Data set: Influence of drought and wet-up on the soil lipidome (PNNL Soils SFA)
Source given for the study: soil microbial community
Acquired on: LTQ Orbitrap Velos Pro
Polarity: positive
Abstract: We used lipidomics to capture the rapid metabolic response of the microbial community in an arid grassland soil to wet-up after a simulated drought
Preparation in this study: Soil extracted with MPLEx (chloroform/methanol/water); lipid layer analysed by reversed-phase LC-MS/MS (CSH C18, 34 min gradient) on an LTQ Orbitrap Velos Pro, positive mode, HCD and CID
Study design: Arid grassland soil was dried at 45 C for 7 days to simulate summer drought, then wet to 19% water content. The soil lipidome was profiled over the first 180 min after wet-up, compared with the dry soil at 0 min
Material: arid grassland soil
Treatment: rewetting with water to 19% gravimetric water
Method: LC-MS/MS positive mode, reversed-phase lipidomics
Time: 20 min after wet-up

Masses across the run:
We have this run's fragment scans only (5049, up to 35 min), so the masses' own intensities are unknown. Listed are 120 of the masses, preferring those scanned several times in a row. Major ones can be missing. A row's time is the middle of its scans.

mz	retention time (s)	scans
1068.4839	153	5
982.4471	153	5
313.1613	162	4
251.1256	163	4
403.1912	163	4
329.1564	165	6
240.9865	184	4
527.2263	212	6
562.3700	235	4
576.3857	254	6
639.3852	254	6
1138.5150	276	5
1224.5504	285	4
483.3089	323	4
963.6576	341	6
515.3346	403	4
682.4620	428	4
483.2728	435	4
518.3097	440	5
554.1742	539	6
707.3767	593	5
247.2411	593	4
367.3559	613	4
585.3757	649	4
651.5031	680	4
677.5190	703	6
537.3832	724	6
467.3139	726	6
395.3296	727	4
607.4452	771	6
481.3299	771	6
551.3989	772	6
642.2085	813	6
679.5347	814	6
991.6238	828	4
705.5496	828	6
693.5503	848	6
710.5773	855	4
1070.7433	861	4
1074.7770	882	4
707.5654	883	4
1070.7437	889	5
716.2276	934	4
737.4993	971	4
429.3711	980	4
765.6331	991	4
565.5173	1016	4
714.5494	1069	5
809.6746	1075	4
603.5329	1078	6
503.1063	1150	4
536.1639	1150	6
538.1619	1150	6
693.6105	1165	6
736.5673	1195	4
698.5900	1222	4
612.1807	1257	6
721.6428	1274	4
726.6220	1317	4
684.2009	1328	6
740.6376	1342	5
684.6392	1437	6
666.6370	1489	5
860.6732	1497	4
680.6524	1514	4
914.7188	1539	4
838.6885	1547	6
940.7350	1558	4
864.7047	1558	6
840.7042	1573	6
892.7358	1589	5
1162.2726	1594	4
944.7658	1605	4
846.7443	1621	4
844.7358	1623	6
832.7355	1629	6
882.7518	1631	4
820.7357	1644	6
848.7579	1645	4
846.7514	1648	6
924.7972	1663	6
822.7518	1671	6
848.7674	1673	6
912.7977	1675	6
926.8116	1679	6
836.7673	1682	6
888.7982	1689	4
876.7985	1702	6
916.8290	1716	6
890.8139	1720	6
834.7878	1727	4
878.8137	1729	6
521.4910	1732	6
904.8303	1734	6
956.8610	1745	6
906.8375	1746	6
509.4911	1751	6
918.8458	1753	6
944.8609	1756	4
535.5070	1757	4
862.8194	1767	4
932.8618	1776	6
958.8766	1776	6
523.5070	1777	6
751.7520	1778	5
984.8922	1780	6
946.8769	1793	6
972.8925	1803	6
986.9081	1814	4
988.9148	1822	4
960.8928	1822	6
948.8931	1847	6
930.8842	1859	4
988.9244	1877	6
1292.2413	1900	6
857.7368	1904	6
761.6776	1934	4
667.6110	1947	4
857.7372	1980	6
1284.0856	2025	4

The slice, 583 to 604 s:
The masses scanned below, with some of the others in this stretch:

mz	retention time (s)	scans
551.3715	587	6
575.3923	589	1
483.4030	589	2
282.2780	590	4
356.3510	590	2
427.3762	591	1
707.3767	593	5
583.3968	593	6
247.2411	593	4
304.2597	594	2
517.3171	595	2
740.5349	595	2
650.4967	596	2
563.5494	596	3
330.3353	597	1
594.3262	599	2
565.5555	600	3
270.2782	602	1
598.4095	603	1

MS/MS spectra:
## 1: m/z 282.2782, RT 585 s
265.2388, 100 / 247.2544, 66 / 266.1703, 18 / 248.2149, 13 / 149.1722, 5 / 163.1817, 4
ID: Ion formula probably C18H36NO+.

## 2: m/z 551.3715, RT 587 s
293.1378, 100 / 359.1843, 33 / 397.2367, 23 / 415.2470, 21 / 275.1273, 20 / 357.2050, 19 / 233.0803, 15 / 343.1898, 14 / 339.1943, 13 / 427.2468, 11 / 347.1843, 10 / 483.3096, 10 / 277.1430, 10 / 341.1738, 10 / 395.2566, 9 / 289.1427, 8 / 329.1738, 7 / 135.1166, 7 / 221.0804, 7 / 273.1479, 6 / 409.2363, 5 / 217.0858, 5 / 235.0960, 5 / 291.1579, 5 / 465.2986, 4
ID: Ion formula probably C35H51O5+. Class: Prenol lipids.
Peak assignments: m/z 135.1166 C10H15+; m/z 217.0858 C13H13O3+; m/z 221.0804 C12H13O4+; m/z 233.0803 C13H13O4+; m/z 235.0960 C13H15O4+; m/z 273.1479 C17H21O3+; m/z 275.1273 C16H19O4+; m/z 277.1430 C16H21O4+; m/z 289.1427 C17H21O4+; m/z 291.1579 C17H23O4+; m/z 293.1378 C16H21O5+; m/z 329.1738 C20H25O4+; m/z 339.1943 C22H27O3+; m/z 341.1738 C21H25O4+; m/z 343.1898 C21H27O4+; m/z 347.1843 C20H27O5+; m/z 357.2050 C22H29O4+; m/z 359.1843 C21H27O5+; m/z 395.2566 C26H35O3+; m/z 397.2367 C25H33O4+; m/z 409.2363 C26H33O4+; m/z 415.2470 C25H35O5+; m/z 427.2468 C26H35O5+; m/z 465.2986 C30H41O4+; m/z 483.3096 C30H43O5+

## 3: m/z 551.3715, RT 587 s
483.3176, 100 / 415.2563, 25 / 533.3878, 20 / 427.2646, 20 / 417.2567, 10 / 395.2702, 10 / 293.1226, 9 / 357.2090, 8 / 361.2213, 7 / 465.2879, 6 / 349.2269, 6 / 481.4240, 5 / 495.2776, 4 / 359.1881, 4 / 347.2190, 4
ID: Ion formula probably C35H51O5+. This scan alone may not settle the call. Some main peaks are unassigned, so the spectrum may be mixed.

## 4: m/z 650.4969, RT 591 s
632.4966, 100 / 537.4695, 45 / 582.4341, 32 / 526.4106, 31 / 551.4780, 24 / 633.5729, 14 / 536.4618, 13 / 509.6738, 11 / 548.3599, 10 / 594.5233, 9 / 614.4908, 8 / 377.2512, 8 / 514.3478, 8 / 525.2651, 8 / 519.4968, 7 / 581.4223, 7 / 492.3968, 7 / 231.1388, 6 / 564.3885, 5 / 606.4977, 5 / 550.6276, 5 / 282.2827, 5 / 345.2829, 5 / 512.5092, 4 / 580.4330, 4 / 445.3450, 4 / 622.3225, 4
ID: Ion formula probably C38H68NO7+.

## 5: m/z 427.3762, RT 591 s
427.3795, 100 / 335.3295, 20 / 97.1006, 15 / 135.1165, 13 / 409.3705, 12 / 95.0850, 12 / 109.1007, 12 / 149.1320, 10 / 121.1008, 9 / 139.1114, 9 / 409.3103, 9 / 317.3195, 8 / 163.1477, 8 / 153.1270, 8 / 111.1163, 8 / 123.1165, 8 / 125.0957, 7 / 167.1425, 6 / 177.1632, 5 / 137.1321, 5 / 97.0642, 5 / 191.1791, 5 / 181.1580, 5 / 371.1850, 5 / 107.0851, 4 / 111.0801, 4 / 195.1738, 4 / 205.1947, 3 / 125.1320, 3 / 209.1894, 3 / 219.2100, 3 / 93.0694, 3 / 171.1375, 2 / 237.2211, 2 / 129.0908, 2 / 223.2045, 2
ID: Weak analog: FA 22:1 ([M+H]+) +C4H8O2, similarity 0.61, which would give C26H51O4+. Formula candidates: C26H51O4+ 0.77. Top candidate: [M+H]+ of C26H50O4. If C26H51O4+: assigned product ions: 335.3295 C23H43O+, 317.3195 C23H41+, 237.2211 C16H29O+, 223.2045 C15H27O+, 219.2100 C16H27+, 209.1894 C14H25O+, 205.1947 C15H25+, 195.1738 C13H23O+, 191.1791 C14H23+, 181.1580 C12H21O+, 177.1632 C13H21+, 171.1375 C10H19O2+, 167.1425 C11H19O+, 163.1477 C12H19+, 153.1270 C10H17O+, 149.1320 C11H17+, 139.1114 C9H15O+, 137.1321 C10H17+, 135.1165 C10H15+, 129.0908 C7H13O2+, 125.1320 C9H17+, 125.0957 C8H13O+, 123.1165 C9H15+, 121.1008 C9H13+, 111.1163 C8H15+, 111.0801 C7H11O+, 109.1007 C8H13+, 107.0851 C8H11+, 97.1006 C7H13+, 97.0642 C6H9O+, 95.0850 C7H11+, 93.0694 C7H9+.

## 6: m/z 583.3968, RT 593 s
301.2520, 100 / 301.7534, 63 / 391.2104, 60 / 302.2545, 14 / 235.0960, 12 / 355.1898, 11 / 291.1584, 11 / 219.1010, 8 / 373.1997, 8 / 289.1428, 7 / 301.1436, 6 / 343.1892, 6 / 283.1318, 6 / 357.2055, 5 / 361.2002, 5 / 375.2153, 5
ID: C36H55O6+; most likely C36H54O6 as [M+H]+. No structure assigned. This scan alone may not settle the call.
Peak assignments: m/z 219.1010 C13H15O3+; m/z 235.0960 C13H15O4+; m/z 283.1318 C18H19O3+; m/z 289.1428 C17H21O4+; m/z 291.1584 C17H23O4+; m/z 301.1436 C18H21O4+; m/z 301.2520 C21H33O+; m/z 343.1892 C21H27O4+; m/z 355.1898 C22H27O4+; m/z 357.2055 C22H29O4+; m/z 361.2002 C21H29O5+; m/z 373.1997 C22H29O5+; m/z 375.2153 C22H31O5+; m/z 391.2104 C22H31O6+

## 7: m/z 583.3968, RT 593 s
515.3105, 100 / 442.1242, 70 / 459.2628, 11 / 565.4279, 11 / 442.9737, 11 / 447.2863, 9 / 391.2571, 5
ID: Ion formula probably C36H55O6+. This scan alone may not settle the call. Some main peaks are unassigned, so the spectrum may be mixed.

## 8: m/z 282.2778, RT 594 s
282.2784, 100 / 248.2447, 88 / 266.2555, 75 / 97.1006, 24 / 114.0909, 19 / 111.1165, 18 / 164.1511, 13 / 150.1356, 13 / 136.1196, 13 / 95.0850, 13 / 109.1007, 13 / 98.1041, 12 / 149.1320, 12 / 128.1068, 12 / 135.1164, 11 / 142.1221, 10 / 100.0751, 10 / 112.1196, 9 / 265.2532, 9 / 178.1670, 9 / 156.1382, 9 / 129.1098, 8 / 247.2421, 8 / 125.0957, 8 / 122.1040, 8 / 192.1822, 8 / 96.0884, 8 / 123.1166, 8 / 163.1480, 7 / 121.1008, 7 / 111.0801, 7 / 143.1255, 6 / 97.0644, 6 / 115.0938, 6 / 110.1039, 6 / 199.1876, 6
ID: The ion is C18H36NO+.

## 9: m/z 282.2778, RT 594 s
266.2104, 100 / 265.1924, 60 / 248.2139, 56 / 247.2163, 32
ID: Ion formula probably C18H36NO+. This scan alone may not settle the call. Some main peaks are unassigned, so the spectrum may be mixed.

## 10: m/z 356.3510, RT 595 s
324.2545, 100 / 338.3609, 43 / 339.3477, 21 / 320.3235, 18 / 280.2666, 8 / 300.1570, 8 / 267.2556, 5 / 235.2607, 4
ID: Ion formula probably C22H46NO2+.

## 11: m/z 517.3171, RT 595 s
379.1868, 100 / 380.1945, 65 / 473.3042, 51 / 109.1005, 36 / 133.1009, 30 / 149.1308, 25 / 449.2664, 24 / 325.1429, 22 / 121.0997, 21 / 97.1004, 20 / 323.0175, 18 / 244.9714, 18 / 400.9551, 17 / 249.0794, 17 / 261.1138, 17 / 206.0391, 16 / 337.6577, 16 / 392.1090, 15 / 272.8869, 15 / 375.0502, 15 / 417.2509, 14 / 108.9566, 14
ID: Small ions: 133.1009 C10H13+, 109.1005 C8H13+, 97.1004 C7H13+.

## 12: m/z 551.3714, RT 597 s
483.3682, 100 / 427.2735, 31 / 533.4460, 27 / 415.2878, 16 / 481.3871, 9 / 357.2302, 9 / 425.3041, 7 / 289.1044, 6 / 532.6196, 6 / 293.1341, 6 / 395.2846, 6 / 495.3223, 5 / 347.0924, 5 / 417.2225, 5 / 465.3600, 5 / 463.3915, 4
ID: Ion formula probably C35H51O5+. This scan alone may not settle the call. Some main peaks are unassigned, so the spectrum may be mixed.

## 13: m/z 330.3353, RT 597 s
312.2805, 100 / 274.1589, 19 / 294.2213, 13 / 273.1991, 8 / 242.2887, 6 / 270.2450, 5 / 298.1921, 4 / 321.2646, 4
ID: Ion formula probably C20H44NO2+.

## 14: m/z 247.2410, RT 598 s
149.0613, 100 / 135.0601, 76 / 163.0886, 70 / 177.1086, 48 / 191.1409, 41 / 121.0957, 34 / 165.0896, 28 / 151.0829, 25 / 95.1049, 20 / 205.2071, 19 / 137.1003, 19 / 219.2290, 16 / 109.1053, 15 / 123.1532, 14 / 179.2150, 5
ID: The ion is C18H31+. This scan alone may not settle the call. Some main peaks are unassigned, so the spectrum may be mixed.

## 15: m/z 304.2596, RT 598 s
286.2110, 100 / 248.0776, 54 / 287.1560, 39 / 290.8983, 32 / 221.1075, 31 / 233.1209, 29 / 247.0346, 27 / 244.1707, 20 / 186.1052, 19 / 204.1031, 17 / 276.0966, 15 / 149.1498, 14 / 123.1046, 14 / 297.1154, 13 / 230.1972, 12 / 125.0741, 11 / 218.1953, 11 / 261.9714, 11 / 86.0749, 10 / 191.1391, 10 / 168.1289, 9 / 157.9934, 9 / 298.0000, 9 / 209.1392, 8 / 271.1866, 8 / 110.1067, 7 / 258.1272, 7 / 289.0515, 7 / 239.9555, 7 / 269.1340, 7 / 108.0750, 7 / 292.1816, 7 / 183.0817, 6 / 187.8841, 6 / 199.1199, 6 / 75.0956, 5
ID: Ion formula probably C18H35NNaO+. This ion alone may not settle the call. Some main peaks are unassigned, so the spectrum may be mixed.

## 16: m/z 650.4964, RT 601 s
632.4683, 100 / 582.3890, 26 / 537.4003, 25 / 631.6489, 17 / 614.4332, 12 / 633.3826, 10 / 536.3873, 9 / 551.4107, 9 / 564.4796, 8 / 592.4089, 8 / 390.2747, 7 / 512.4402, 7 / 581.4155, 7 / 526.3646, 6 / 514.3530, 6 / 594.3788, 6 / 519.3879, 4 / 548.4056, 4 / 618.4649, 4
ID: Ion formula probably C38H68NO7+. This scan alone may not settle the call.

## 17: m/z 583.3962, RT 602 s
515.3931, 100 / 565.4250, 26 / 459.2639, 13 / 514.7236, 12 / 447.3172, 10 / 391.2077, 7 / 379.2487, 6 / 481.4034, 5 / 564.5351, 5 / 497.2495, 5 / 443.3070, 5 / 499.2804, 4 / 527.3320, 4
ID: The ion is C36H55O6+. This scan alone may not settle the call.

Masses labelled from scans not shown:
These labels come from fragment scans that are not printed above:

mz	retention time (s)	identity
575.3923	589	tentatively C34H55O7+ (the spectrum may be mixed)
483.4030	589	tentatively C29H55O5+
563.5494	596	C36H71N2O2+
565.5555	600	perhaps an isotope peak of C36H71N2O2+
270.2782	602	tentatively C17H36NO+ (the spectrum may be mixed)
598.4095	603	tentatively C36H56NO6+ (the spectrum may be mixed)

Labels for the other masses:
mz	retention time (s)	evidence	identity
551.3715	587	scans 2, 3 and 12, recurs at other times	tentatively C35H51O5+ (perhaps background, or a peak's tail)
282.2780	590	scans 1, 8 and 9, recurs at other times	tentatively C18H36NO+ (perhaps background, or a peak's tail)
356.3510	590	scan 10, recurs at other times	tentatively C22H46NO2+ (perhaps background, or a peak's tail)
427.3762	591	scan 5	unknown
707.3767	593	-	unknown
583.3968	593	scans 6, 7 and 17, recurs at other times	probably C36H54O6 [M+H]+ (perhaps background, or a peak's tail)
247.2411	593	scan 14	probably C18H31+ (the spectrum may be mixed)
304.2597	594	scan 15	tentatively C18H35NNaO+ (the spectrum may be mixed)
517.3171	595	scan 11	unknown
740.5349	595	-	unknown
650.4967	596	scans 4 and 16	tentatively C38H68NO7+
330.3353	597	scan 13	tentatively C20H44NO2+
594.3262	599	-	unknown